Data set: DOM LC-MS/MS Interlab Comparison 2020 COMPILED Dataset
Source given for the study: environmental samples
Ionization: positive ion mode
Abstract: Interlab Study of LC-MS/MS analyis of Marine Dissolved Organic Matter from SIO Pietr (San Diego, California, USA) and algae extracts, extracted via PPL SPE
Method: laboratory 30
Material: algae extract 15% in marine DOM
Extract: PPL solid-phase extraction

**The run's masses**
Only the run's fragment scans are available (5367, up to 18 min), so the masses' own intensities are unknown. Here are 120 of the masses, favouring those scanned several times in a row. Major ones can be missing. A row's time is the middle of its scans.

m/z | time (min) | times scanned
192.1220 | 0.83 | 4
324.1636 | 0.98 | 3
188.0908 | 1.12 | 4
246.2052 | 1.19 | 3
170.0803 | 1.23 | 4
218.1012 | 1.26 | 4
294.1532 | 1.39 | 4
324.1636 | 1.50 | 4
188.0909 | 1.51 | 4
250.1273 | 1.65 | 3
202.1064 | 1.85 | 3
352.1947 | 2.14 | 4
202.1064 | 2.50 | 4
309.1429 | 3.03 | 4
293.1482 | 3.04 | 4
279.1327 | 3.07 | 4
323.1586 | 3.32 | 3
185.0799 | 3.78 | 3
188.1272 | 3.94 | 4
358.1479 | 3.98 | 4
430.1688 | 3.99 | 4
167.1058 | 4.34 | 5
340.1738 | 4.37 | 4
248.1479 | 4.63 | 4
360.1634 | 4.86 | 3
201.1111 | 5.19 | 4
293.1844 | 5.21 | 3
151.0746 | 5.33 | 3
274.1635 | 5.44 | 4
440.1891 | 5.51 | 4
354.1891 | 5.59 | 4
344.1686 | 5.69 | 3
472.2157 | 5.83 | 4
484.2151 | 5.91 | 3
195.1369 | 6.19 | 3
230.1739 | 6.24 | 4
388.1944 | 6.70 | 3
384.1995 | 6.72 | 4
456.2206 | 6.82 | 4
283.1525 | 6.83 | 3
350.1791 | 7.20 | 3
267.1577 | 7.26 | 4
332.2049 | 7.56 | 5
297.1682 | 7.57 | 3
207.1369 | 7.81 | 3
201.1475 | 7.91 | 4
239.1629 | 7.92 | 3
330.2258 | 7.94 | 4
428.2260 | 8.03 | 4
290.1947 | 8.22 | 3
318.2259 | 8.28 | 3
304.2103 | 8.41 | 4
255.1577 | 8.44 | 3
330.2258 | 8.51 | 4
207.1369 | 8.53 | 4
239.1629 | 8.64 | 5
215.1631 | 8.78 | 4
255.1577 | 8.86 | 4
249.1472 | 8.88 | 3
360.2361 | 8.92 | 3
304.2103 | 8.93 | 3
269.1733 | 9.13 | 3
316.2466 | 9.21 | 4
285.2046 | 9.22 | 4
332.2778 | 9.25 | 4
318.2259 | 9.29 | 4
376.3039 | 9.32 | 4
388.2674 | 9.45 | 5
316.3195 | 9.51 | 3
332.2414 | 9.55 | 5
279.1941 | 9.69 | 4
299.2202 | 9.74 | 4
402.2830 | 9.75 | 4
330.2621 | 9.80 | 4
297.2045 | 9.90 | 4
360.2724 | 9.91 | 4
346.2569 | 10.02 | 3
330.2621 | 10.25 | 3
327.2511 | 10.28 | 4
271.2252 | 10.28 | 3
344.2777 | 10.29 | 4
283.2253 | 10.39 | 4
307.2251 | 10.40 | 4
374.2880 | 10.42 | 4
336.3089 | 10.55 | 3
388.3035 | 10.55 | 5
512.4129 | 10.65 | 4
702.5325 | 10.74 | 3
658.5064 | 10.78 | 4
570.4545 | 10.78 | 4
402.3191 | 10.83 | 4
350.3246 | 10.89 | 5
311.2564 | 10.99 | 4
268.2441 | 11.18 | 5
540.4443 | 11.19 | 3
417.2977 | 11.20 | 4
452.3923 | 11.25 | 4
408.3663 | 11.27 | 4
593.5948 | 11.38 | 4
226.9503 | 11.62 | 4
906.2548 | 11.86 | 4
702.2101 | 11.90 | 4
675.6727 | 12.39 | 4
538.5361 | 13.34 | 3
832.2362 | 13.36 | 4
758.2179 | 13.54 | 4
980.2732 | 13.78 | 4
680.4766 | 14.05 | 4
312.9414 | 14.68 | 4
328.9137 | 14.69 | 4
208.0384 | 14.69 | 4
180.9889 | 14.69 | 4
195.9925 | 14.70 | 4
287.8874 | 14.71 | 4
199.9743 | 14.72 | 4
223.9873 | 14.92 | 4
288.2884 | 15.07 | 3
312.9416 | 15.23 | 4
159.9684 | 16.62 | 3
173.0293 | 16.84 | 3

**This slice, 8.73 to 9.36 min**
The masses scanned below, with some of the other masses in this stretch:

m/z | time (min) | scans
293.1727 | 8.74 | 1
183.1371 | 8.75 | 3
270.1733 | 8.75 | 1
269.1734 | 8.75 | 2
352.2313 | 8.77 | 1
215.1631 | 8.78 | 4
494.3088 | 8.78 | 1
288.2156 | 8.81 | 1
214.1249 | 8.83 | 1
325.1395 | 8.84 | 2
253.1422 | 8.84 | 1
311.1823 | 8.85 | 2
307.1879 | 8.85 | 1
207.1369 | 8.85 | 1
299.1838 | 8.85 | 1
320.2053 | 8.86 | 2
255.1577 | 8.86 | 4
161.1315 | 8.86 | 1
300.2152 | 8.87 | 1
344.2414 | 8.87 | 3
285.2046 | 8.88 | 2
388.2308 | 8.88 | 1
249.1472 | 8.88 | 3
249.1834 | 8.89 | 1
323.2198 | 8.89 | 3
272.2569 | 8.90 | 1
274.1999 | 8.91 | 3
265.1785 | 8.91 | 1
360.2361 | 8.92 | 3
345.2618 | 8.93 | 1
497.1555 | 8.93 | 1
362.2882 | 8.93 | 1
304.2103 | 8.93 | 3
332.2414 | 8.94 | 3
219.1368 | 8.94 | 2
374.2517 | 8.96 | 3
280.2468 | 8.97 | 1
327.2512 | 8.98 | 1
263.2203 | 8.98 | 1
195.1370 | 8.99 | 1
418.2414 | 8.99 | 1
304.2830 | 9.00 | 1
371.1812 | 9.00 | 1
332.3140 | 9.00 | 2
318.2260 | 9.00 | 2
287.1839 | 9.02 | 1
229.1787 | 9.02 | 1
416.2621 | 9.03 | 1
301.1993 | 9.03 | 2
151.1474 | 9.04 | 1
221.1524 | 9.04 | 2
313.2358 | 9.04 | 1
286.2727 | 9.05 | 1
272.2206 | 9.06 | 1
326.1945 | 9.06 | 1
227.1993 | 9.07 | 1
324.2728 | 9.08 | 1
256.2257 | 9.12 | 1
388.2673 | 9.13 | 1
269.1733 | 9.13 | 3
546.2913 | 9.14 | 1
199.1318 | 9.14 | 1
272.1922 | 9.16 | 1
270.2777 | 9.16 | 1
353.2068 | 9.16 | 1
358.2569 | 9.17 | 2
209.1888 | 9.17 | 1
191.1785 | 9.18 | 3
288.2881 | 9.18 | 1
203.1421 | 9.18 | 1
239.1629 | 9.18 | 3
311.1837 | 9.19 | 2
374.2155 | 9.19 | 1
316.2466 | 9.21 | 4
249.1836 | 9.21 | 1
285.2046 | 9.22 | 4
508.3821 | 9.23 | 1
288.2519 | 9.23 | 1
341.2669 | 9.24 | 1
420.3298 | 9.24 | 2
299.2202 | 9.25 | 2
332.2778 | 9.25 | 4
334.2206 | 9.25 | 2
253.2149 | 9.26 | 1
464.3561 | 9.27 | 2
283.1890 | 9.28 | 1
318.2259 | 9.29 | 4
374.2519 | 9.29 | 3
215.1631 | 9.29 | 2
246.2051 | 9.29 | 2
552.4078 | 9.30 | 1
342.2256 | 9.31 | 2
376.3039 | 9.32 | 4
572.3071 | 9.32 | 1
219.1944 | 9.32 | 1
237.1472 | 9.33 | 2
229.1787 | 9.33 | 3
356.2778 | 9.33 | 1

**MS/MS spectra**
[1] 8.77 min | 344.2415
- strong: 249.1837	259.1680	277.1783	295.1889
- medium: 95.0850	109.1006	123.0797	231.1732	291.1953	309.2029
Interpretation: Ion C18H34NO5+, likely [M+NH4]+ of C18H30O5; structure open.
Annotated peaks: 295.1889 = C17H27O4+; 277.1783 = C17H25O3+; 259.1680 = C17H23O2+; 249.1837 = C16H25O2+; 231.1732 = C16H23O+; 123.0797 = C8H11O+; 109.1006 = C8H13+; 95.0850 = C7H11+

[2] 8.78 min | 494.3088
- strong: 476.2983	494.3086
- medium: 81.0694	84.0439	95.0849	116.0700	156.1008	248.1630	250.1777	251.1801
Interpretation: Ion C27H44NO7+, likely [M+H]+ of C27H43NO7; structure open.
Annotated peaks: 494.3086 = C27H44NO7+ (precursor); 476.2983 = C27H42NO6+ loss of H2O; 248.1630 = C15H22NO2+; 156.1008 = C8H14NO2+; 116.0700 = C5H10NO2+; 95.0849 = C7H11+; 84.0439 = C4H6NO+; 81.0694 = C6H9+

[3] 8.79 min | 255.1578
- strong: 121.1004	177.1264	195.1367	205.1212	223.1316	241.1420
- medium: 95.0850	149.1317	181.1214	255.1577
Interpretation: The ion is C14H23O4+.
Annotated peaks: 255.1577 = C14H23O4+ (precursor); 241.1420 = C13H21O4+ loss of CH2; 223.1316 = C13H19O3+ loss of CH4O; 205.1212 = C13H17O2+; 195.1367 = C12H19O2+ loss of C2H4O2; 181.1214 = C11H17O2+ loss of C3H6O2; 177.1264 = C12H17O+ loss of C2H6O3; 149.1317 = C11H17+; 121.1004 = C9H13+; 95.0850 = C7H11+

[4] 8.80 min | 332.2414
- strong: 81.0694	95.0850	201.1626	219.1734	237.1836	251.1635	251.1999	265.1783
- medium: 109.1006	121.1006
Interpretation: Ion C17H34NO5+, likely [M+NH4]+ of C17H30O5; structure open.
Annotated peaks: 265.1783 = C16H25O3+; 251.1999 = C16H27O2+; 251.1635 = C15H23O3+; 237.1836 = C15H25O2+; 219.1734 = C15H23O+; 201.1626 = C15H21+; 121.1006 = C9H13+; 109.1006 = C8H13+; 95.0850 = C7H11+; 81.0694 = C6H9+

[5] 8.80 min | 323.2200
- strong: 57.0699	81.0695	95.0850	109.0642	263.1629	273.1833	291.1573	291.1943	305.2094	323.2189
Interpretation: The ion is C19H31O4+.
Annotated peaks: 323.2189 = C19H31O4+ (precursor); 305.2094 = C19H29O3+ loss of H2O; 291.1943 = C18H27O3+ loss of CH4O; 273.1833 = C18H25O2+; 263.1629 = C16H23O3+ loss of C3H8O; 109.0642 = C7H9O+; 95.0850 = C7H11+; 81.0695 = C6H9+; 57.0699 = C4H9+

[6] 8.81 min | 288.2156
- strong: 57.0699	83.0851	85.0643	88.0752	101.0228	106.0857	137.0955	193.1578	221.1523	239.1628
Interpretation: The ion is C15H30NO4+.
Annotated peaks: 239.1628 = C14H23O3+; 221.1523 = C14H21O2+; 193.1578 = C13H21O+; 137.0955 = C9H13O+; 101.0228 = C4H5O3+; 85.0643 = C5H9O+; 83.0851 = C6H11+; 57.0699 = C4H9+

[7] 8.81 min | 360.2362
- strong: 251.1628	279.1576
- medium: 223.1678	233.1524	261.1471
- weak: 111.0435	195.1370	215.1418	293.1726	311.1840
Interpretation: Ion C18H34NO6+, likely [M+NH4]+ of C18H30O6; structure open.
Annotated peaks: 311.1840 = C17H27O5+; 279.1576 = C16H23O4+; 261.1471 = C16H21O3+; 251.1628 = C15H23O3+; 233.1524 = C15H21O2+; 223.1678 = C14H23O2+; 195.1370 = C12H19O2+

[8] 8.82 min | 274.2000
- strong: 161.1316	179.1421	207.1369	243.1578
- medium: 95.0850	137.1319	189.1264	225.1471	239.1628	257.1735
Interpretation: The ion is C14H28NO4+.
Annotated peaks: 257.1735 = C14H25O4+ loss of NH3; 243.1578 = C13H23O4+ loss of CH5N; 239.1628 = C14H23O3+ loss of H2O + NH3; 225.1471 = C13H21O3+; 207.1369 = C13H19O2+; 189.1264 = C13H17O+; 179.1421 = C12H19O+; 161.1316 = C12H17+; 137.1319 = C10H17+; 95.0850 = C7H11+

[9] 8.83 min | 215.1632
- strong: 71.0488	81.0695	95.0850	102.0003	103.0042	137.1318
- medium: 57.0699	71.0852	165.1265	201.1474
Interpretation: Ion C12H23O3+, likely [M+H]+ of C12H22O3; structure open.
Annotated peaks: 201.1474 = C11H21O3+ loss of CH2; 165.1265 = C11H17O+; 137.1318 = C10H17+ loss of C2H6O3; 95.0850 = C7H11+; 81.0695 = C6H9+; 71.0852 = C5H11+; 71.0488 = C4H7O+; 57.0699 = C4H9+

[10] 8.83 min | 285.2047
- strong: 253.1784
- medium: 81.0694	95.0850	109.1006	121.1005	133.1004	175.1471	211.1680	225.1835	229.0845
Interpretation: Ion C16H29O4+, likely [M+H]+ of C16H28O4; structure open.
Annotated peaks: 253.1784 = C15H25O3+ loss of CH4O; 225.1835 = C14H25O2+ loss of C2H4O2; 211.1680 = C13H23O2+ loss of C3H6O2; 175.1471 = C13H19+; 133.1004 = C10H13+; 121.1005 = C9H13+; 109.1006 = C8H13+; 95.0850 = C7H11+; 81.0694 = C6H9+

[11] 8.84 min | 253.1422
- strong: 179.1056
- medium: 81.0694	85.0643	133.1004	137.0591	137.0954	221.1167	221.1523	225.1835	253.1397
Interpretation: Ion C14H21O4+, likely [M+H]+ of C14H20O4; structure open.
Annotated peaks: 253.1397 = C14H21O4+ (precursor); 221.1167 = C13H17O3+ loss of CH4O; 179.1056 = C11H15O2+ loss of C3H6O2; 137.0954 = C9H13O+; 137.0591 = C8H9O2+; 133.1004 = C10H13+; 85.0643 = C5H9O+; 81.0694 = C6H9+

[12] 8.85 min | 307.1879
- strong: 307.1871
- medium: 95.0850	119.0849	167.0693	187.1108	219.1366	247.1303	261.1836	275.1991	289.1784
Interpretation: The ion is C18H27O4+.
Annotated peaks: 307.1871 = C18H27O4+ (precursor); 289.1784 = C18H25O3+ loss of H2O; 261.1836 = C17H25O2+ loss of CH2O2; 219.1366 = C14H19O2+ loss of C4H8O2; 187.1108 = C13H15O+; 167.0693 = C9H11O3+; 119.0849 = C9H11+; 95.0850 = C7H11+

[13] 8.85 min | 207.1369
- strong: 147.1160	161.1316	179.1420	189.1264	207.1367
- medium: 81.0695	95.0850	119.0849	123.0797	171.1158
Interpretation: The ion is C13H19O2+.
Annotated peaks: 207.1367 = C13H19O2+ (precursor); 189.1264 = C13H17O+ loss of H2O; 179.1420 = C12H19O+ loss of CO; 171.1158 = C13H15+ loss of 2 H2O; 161.1316 = C12H17+ loss of CH2O2; 147.1160 = C11H15+ loss of C2H4O2; 123.0797 = C8H11O+ loss of C5H8O; 119.0849 = C9H11+ loss of C4H8O2; 95.0850 = C7H11+; 81.0695 = C6H9+

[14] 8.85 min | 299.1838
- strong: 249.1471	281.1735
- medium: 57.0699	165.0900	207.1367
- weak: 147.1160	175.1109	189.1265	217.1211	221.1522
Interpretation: The ion is C16H27O5+.
Annotated peaks: 281.1735 = C16H25O4+ loss of H2O; 249.1471 = C15H21O3+; 207.1367 = C13H19O2+ loss of C3H8O3; 189.1265 = C13H17O+; 165.0900 = C10H13O2+; 57.0699 = C4H9+

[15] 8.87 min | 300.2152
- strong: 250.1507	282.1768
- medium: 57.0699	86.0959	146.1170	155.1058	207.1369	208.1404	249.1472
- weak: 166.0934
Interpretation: The ion is C16H30NO4+. This scan alone may not settle the call. Much of the strong signal is not assigned to this ion.

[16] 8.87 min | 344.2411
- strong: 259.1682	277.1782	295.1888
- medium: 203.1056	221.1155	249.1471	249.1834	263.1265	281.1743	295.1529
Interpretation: Ion C18H34NO5+, likely [M+NH4]+ of C18H30O5; structure open.
Annotated peaks: 295.1888 = C17H27O4+; 277.1782 = C17H25O3+; 259.1682 = C17H23O2+; 249.1834 = C16H25O2+; 249.1471 = C15H21O3+

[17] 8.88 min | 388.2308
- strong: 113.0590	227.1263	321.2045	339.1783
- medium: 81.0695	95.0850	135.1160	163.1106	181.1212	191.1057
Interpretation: Ion C19H34NO7+, likely [M+NH4]+ of C19H30O7; structure open.
Annotated peaks: 339.1783 = C18H27O6+; 227.1263 = C12H19O4+; 191.1057 = C12H15O2+; 181.1212 = C11H17O2+; 163.1106 = C11H15O+; 135.1160 = C10H15+; 113.0590 = C6H9O2+; 95.0850 = C7H11+; 81.0695 = C6H9+

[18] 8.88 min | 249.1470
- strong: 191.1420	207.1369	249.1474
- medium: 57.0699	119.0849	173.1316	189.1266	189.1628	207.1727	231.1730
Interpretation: The ion is C15H21O3+.
Annotated peaks: 249.1474 = C15H21O3+ (precursor); 207.1369 = C13H19O2+ loss of C2H2O; 191.1420 = C13H19O+ loss of C2H2O2; 189.1266 = C13H17O+ loss of C2H4O2; 173.1316 = C13H17+ loss of C2H4O3; 119.0849 = C9H11+; 57.0699 = C4H9+

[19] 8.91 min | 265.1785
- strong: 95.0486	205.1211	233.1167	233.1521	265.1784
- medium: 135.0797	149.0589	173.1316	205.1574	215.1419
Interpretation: Ion C16H25O3+, likely [M+H]+ of C16H24O3; structure open.
Annotated peaks: 265.1784 = C16H25O3+ (precursor); 233.1521 = C15H21O2+ loss of CH4O; 215.1419 = C15H19O+; 205.1574 = C14H21O+ loss of C2H4O2; 205.1211 = C13H17O2+ loss of C3H8O; 173.1316 = C13H17+ loss of C3H8O3; 149.0589 = C9H9O2+; 135.0797 = C9H11O+; 95.0486 = C6H7O+

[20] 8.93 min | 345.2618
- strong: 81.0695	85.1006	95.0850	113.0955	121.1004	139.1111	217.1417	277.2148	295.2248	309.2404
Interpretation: A weak lead: FA 18:1;O3 methyl ester, C19H36O5, [M+H]+.
Annotated peaks: 309.2404 = C19H33O3+ loss of 2 H2O; 295.2248 = C18H31O3+; 277.2148 = C18H29O2+; 217.1417 = C11H21O4+; 139.1111 = C9H15O+; 121.1004 = C9H13+; 113.0955 = C7H13O+; 95.0850 = C7H11+; 85.1006 = C6H13+; 81.0695 = C6H9+

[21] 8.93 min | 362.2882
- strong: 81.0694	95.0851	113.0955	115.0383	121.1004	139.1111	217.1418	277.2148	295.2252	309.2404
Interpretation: Comes out with scan 20, and the two masses fit one molecule, C19H36O5, as [M+H]+ there and [M+NH4]+ here. That would make the ion C19H40NO5+.
Annotated peaks: 309.2404 = C19H33O3+ loss of 2 H2O + NH3; 295.2252 = C18H31O3+; 277.2148 = C18H29O2+; 217.1418 = C11H21O4+; 139.1111 = C9H15O+; 121.1004 = C9H13+; 115.0383 = C5H7O3+; 113.0955 = C7H13O+; 95.0851 = C7H11+; 81.0694 = C6H9+

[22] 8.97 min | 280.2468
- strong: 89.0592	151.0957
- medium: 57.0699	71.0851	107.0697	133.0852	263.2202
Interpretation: Ion C14H34NO4+, likely [M+NH4]+ of C14H30O4; structure open. Likely class: Organooxygen compounds.
Annotated peaks: 263.2202 = C14H31O4+ loss of NH3; 151.0957 = C6H15O4+; 107.0697 = C4H11O3+; 71.0851 = C5H11+; 57.0699 = C4H9+
Ranked candidates for C14H30O4 [M+NH4]+: 0.43 2-[2-(2-octoxyethoxy)ethoxy]ethanol, CCCCCCCCOCCOCCOCCO; 0.57 none of these

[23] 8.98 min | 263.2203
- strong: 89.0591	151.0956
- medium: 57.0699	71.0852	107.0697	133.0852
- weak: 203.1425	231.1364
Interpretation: Comes out with scan 22, and together they fit one molecule, C14H30O4, as [M+NH4]+ there and [M+H]+ here. [M+H]+ of C14H30O4; best candidate, uncertain: 2-[2-(2-octoxyethoxy)ethoxy]ethanol, CCCCCCCCOCCOCCOCCO. Likely class: Organooxygen compounds.
Annotated peaks: 151.0956 = C6H15O4+; 107.0697 = C4H11O3+; 71.0852 = C5H11+; 57.0699 = C4H9+
Ranked candidates for C14H30O4 [M+H]+: 0.58 2-[2-(2-octoxyethoxy)ethoxy]ethanol, CCCCCCCCOCCOCCOCCO; 0.04 2-[2-[2-(2-ethylhexoxy)ethoxy]ethoxy]ethanol, CCCCC(CC)COCCOCCOCCO; 0.38 none of these

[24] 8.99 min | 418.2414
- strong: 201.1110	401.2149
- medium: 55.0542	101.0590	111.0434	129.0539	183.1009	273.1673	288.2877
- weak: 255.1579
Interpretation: The ion is C20H36NO8+. Likely class: Carboxylic acids and derivatives.
Annotated peaks: 401.2149 = C20H33O8+ loss of NH3; 273.1673 = C14H25O5+; 255.1579 = C14H23O4+; 201.1110 = C10H17O4+; 183.1009 = C10H15O3+; 129.0539 = C6H9O3+; 111.0434 = C6H7O2+; 101.0590 = C5H9O2+; 55.0542 = C4H7+

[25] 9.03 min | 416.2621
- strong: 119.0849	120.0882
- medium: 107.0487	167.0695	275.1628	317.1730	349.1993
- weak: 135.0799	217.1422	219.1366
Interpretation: Ion C21H38NO7+, likely [M+NH4]+ of C21H34O7; structure open. This scan alone may not settle the call.
Annotated peaks: 349.1993 = C20H29O5+; 317.1730 = C19H25O4+; 167.0695 = C9H11O3+; 119.0849 = C9H11+; 107.0487 = C7H7O+

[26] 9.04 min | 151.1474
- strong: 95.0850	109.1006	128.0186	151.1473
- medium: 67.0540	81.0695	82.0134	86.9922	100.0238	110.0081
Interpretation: The ion is C11H19+.
Annotated peaks: 151.1473 = C11H19+ (precursor); 109.1006 = C8H13+ loss of C3H6; 95.0850 = C7H11+ loss of C4H8; 81.0695 = C6H9+ loss of C5H10; 67.0540 = C5H7+ loss of C6H12

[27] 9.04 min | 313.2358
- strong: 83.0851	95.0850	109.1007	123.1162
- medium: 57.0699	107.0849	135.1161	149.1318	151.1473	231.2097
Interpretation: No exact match. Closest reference: Nephrosteranic acid, CCCCCCCCCCCC1OC(=O)C(C)C1C(=O)O ([M+H]+ 299.2217), shifted by +14.0157 (+CH2). (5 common, 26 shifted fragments) Formula C18H32O4, [M+H]+. The link is tentative.
Annotated peaks: 231.2097 = C17H27+; 151.1473 = C11H19+; 149.1318 = C11H17+; 135.1161 = C10H15+; 123.1162 = C9H15+; 109.1007 = C8H13+; 107.0849 = C8H11+; 95.0850 = C7H11+; 83.0851 = C6H11+; 57.0699 = C4H9+

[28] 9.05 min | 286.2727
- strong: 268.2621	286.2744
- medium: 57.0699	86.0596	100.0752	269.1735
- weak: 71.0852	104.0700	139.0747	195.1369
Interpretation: Ion C17H36NO2+, likely [M+H]+ of C17H35NO2; structure open.
Annotated peaks: 286.2744 = C17H36NO2+ (precursor); 268.2621 = C17H34NO+ loss of H2O; 100.0752 = C5H10NO+; 86.0596 = C4H8NO+; 71.0852 = C5H11+; 57.0699 = C4H9+

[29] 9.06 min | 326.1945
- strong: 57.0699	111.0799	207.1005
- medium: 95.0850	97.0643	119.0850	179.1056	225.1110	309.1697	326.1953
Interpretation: Tentative composition C17H28NO5+.
Annotated peaks: 326.1953 = C17H28NO5+ (precursor); 225.1110 = C12H17O4+; 207.1005 = C12H15O3+; 179.1056 = C11H15O2+; 119.0850 = C9H11+; 111.0799 = C7H11O+; 97.0643 = C6H9O+; 95.0850 = C7H11+; 57.0699 = C4H9+

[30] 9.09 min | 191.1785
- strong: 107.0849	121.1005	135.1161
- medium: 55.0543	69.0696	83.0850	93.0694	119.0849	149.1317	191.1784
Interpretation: The ion is C14H23+. May be an in-source fragment.
Annotated peaks: 191.1784 = C14H23+ (precursor); 149.1317 = C11H17+ loss of C3H6; 135.1161 = C10H15+ loss of C4H8; 121.1005 = C9H13+ loss of C5H10; 119.0849 = C9H11+ loss of C5H12; 107.0849 = C8H11+ loss of C6H12; 93.0694 = C7H9+ loss of C7H14; 83.0850 = C6H11+; 69.0696 = C5H9+; 55.0543 = C4H7+

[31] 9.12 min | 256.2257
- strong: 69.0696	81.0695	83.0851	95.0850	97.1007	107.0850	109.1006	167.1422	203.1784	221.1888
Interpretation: The ion is C15H30NO2+.
Annotated peaks: 221.1888 = C15H25O+ loss of H2O + NH3; 203.1784 = C15H23+ loss of 2 H2O + NH3; 167.1422 = C11H19O+ loss of C4H11NO; 109.1006 = C8H13+; 107.0850 = C8H11+; 97.1007 = C7H13+; 95.0850 = C7H11+; 83.0851 = C6H11+; 81.0695 = C6H9+; 69.0696 = C5H9+

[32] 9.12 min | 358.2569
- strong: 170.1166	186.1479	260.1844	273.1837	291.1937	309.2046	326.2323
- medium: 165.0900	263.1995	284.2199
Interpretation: The ion is C19H36NO5+.
Annotated peaks: 309.2046 = C18H29O4+; 291.1937 = C18H27O3+; 284.2199 = C16H30NO3+ loss of C3H6O2; 273.1837 = C18H25O2+; 263.1995 = C17H27O2+; 260.1844 = C13H26NO4+ loss of C6H10O; 186.1479 = C10H20NO2+; 170.1166 = C9H16NO2+; 165.0900 = C10H13O2+

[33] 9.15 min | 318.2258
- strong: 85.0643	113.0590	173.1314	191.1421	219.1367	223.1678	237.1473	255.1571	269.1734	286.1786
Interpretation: The ion is C16H32NO5+.
Annotated peaks: 269.1734 = C15H25O4+; 255.1571 = C14H23O4+; 237.1473 = C14H21O3+; 223.1678 = C14H23O2+; 219.1367 = C14H19O2+; 191.1421 = C13H19O+; 173.1314 = C13H17+; 113.0590 = C6H9O2+; 85.0643 = C5H9O+

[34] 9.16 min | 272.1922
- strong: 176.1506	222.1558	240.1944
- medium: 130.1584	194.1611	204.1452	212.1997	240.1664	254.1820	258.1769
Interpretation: The ion is C15H27O4+. The selected precursor is its M+1 isotope peak.

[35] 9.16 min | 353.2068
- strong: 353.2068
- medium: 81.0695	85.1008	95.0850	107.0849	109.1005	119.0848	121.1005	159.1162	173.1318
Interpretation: Ion C18H34KO4+, likely [M+K]+ of C18H34O4; structure open. Another ion of the same compound would help confirm this.
Annotated peaks: 353.2068 = C18H34KO4+ (precursor); 173.1318 = C13H17+; 159.1162 = C12H15+; 121.1005 = C9H13+; 119.0848 = C9H11+; 109.1005 = C8H13+; 107.0849 = C8H11+; 95.0850 = C7H11+; 85.1008 = C6H13+; 81.0695 = C6H9+

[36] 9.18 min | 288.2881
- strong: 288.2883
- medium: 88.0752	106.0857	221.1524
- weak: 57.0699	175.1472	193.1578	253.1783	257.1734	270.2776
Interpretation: The ion is C17H38NO2+.
Annotated peaks: 288.2883 = C17H38NO2+ (precursor); 270.2776 = C17H36NO+ loss of H2O; 57.0699 = C4H9+

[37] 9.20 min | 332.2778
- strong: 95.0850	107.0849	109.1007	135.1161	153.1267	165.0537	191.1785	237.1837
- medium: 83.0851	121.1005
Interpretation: Ion C18H38NO4+, likely [M+NH4]+ of C18H34O4; structure open. Likely class: Fatty Acyls.
Annotated peaks: 237.1837 = C15H25O2+; 153.1267 = C10H17O+; 135.1161 = C10H15+; 121.1005 = C9H13+; 109.1007 = C8H13+; 107.0849 = C8H11+; 95.0850 = C7H11+; 83.0851 = C6H11+

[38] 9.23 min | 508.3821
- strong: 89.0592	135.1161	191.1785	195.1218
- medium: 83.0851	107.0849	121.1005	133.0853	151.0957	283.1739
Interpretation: Ion C26H54NO8+, likely [M+NH4]+ of C26H50O8; structure open.
Annotated peaks: 283.1739 = C12H27O7+; 195.1218 = C8H19O5+; 191.1785 = C14H23+; 151.0957 = C6H15O4+; 135.1161 = C10H15+; 133.0853 = C6H13O3+; 121.1005 = C9H13+; 107.0849 = C8H11+; 89.0592 = C4H9O2+; 83.0851 = C6H11+

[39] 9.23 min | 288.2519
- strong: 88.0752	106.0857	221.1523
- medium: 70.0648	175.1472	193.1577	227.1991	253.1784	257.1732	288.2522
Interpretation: Tentatively Lauryl diethanolamide, CCCCCCCCCCCC(=O)N(CCO)CCO or a related isomer (C16H33NO3, [M+H]+).
Annotated peaks: 288.2522 = C16H34NO3+ (precursor); 227.1991 = C14H27O2+ loss of C2H7NO; 193.1577 = C13H21O+; 175.1472 = C13H19+; 106.0857 = C4H12NO2+; 88.0752 = C4H10NO+; 70.0648 = C4H8N+

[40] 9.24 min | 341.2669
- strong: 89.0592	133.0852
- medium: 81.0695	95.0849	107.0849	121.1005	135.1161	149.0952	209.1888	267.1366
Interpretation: Ion C20H37O4+, likely [M+H]+ of C20H36O4; structure open.
Annotated peaks: 209.1888 = C14H25O+; 149.0952 = C10H13O+; 135.1161 = C10H15+; 121.1005 = C9H13+; 107.0849 = C8H11+; 95.0849 = C7H11+; 81.0695 = C6H9+

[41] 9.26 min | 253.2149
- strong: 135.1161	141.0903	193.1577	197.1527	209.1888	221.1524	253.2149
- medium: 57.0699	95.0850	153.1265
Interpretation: The ion is C16H29O2+.
Annotated peaks: 253.2149 = C16H29O2+ (precursor); 209.1888 = C14H25O+ loss of C2H4O; 197.1527 = C12H21O2+ loss of C4H8; 193.1577 = C13H21O+ loss of C3H8O; 153.1265 = C10H17O+; 141.0903 = C8H13O2+; 135.1161 = C10H15+; 95.0850 = C7H11+; 57.0699 = C4H9+

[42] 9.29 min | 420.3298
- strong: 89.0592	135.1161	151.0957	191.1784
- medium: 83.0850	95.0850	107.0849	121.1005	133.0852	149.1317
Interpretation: Ion C22H46NO6+, likely [M+NH4]+ of C22H42O6; structure open.
Annotated peaks: 191.1784 = C14H23+; 151.0957 = C6H15O4+; 149.1317 = C11H17+; 135.1161 = C10H15+; 121.1005 = C9H13+; 107.0849 = C8H11+; 95.0850 = C7H11+; 83.0850 = C6H11+

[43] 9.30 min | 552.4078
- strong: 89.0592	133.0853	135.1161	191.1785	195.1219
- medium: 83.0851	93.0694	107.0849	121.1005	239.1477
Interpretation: Tentative composition C28H58NO9+.
Annotated peaks: 239.1477 = C10H23O6+; 195.1219 = C8H19O5+; 191.1785 = C14H23+; 135.1161 = C10H15+; 133.0853 = C6H13O3+; 121.1005 = C9H13+; 107.0849 = C8H11+; 93.0694 = C7H9+; 89.0592 = C4H9O2+; 83.0851 = C6H11+

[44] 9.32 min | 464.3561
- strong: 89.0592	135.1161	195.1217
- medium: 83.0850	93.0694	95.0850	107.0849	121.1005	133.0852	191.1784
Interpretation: Ion C24H50NO7+, likely [M+NH4]+ of C24H46O7; structure open.
Annotated peaks: 195.1217 = C8H19O5+; 191.1784 = C14H23+; 135.1161 = C10H15+; 121.1005 = C9H13+; 107.0849 = C8H11+; 95.0850 = C7H11+; 93.0694 = C7H9+; 83.0850 = C6H11+

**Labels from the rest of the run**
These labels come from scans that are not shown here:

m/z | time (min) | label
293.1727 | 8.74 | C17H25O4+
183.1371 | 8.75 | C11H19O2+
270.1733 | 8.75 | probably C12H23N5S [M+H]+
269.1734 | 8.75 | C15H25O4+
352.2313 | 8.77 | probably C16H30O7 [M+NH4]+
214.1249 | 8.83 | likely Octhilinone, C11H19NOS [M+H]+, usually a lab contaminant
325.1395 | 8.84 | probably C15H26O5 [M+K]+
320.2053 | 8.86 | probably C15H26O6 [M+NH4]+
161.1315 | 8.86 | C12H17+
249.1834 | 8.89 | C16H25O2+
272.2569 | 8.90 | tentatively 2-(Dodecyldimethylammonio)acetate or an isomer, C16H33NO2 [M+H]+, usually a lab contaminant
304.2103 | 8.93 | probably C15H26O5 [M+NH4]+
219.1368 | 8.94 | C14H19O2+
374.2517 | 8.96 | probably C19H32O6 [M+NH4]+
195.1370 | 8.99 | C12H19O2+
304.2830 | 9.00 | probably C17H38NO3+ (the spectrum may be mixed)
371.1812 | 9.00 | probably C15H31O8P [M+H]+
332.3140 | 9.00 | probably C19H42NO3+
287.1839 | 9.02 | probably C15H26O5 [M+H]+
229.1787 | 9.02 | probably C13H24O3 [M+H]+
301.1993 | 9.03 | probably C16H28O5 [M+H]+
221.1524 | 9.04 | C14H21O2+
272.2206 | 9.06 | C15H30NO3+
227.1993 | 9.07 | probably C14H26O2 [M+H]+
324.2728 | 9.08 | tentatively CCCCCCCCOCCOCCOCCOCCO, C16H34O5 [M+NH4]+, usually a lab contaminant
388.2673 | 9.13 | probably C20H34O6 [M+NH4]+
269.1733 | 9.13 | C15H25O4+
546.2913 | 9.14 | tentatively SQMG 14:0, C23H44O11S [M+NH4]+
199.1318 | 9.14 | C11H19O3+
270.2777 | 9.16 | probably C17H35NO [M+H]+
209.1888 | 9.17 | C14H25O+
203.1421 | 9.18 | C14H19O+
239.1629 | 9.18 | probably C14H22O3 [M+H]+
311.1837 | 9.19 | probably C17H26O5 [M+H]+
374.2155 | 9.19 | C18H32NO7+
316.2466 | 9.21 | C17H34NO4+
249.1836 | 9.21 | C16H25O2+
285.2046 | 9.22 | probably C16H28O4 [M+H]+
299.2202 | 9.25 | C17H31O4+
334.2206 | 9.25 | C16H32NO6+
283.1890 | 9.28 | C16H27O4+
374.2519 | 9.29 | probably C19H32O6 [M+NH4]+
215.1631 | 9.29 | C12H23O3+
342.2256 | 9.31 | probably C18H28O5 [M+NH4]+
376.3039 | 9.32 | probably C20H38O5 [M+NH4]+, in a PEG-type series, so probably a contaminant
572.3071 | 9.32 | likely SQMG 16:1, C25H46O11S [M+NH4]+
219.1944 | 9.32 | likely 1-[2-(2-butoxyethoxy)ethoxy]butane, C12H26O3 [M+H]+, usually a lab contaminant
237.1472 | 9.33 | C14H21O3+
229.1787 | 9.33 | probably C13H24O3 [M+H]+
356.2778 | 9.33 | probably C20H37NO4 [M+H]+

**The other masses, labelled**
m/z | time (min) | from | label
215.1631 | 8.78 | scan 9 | probably C12H22O3 [M+H]+
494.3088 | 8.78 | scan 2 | probably C27H43NO7 [M+H]+
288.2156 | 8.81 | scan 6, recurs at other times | C15H30NO4+ (perhaps background, or a peak's tail)
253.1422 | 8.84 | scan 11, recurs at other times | probably C14H20O4 [M+H]+ (perhaps background, or a peak's tail)
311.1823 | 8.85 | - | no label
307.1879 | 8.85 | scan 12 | C18H27O4+
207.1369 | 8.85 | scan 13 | C13H19O2+
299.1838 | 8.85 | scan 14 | C16H27O5+
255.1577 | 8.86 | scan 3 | C14H23O4+
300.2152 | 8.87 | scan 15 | probably C16H30NO4+ (the spectrum may be mixed)
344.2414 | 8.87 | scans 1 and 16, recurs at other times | probably C18H30O5 [M+NH4]+ (perhaps background, or a peak's tail)
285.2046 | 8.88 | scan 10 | probably C16H28O4 [M+H]+
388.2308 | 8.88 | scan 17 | probably C19H30O7 [M+NH4]+
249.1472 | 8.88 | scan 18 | C15H21O3+
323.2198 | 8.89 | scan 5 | C19H31O4+
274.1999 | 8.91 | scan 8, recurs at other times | C14H28NO4+ (perhaps background, or a peak's tail)
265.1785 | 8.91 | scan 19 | probably C16H24O3 [M+H]+
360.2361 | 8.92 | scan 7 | probably C18H30O6 [M+NH4]+
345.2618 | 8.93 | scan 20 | tentatively FA 18:1;O3 methyl ester, C19H36O5 [M+H]+
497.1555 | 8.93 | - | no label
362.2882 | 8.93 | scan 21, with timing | probably [M+NH4]+ of the molecule that gives 345.2618 (tentatively FA 18:1;O3 methyl ester)
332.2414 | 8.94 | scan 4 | probably C17H30O5 [M+NH4]+
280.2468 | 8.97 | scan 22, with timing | probably [M+NH4]+ of the molecule that gives 263.2203 (tentatively 2-[2-(2-octoxyethoxy)ethoxy]ethanol), usually a lab contaminant
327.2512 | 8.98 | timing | probably [M+H-H2O]+ of the molecule that gives 345.2618 (tentatively FA 18:1;O3 methyl ester)
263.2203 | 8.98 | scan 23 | tentatively 2-[2-(2-octoxyethoxy)ethoxy]ethanol, C14H30O4 [M+H]+, usually a lab contaminant
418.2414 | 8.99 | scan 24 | C20H36NO8+
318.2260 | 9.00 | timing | probably [M+NH4]+ of the molecule that gives 301.1993 (C16H28O5)
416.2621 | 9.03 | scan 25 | probably C21H34O7 [M+NH4]+
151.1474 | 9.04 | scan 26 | C11H19+
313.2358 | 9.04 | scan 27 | probably C18H32O4 [M+H]+
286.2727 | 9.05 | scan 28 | probably C17H35NO2 [M+H]+
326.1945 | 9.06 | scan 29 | tentatively C17H28NO5+
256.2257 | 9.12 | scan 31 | C15H30NO2+
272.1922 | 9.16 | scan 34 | perhaps an isotope peak of C15H27O4+
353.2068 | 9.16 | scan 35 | probably C18H34O4 [M+K]+
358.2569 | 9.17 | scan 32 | C19H36NO5+
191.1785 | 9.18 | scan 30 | C14H23+
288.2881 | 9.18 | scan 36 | C17H38NO2+
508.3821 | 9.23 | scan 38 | probably C26H50O8 [M+NH4]+, in a PEG-type series, so probably a contaminant
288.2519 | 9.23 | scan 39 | tentatively Lauryl diethanolamide or an isomer, C16H33NO3 [M+H]+, usually a lab contaminant
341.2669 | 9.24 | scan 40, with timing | probably [M+H-H2O]+ of the molecule that gives 376.3039 (C20H38O5), in a PEG-type series, so probably a contaminant
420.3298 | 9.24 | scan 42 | probably C22H42O6 [M+NH4]+, in a PEG-type series, so probably a contaminant
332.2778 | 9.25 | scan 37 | probably C18H34O4 [M+NH4]+, in a PEG-type series, so probably a contaminant
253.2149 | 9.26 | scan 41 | C16H29O2+
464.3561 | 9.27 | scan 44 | probably C24H46O7 [M+NH4]+, in a PEG-type series, so probably a contaminant
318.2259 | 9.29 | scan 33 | C16H32NO5+
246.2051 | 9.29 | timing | probably [M+NH4]+ of the molecule that gives 229.1787 (C13H24O3)
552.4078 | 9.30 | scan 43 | tentatively C28H58NO9+, in a PEG-type series, so probably a contaminant

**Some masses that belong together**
- At 8.93 min, 3 masses probably come from one molecule, tentatively FA 18:1;O3 methyl ester (C19H36O5): 345.2618 [M+H]+, 362.2882 [M+NH4]+ and 327.2512 [M+H-H2O]+.
- At 8.98 min, 2 masses probably come from one molecule, tentatively 2-[2-(2-octoxyethoxy)ethoxy]ethanol (C14H30O4), usually a lab contaminant: 263.2203 [M+H]+ and 280.2468 [M+NH4]+.
- At 9.03 min, 2 masses probably come from one molecule, C16H28O5: 301.1993 [M+H]+ and 318.2260 [M+NH4]+.
- At 9.32 min, 2 masses probably come from one molecule, C20H38O5, in a PEG-type series, so probably a contaminant: 376.3039 [M+NH4]+ and 341.2669 [M+H-H2O]+.
- At 9.33 min, 2 masses probably come from one molecule, C13H24O3: 229.1787 [M+H]+ and 246.2051 [M+NH4]+.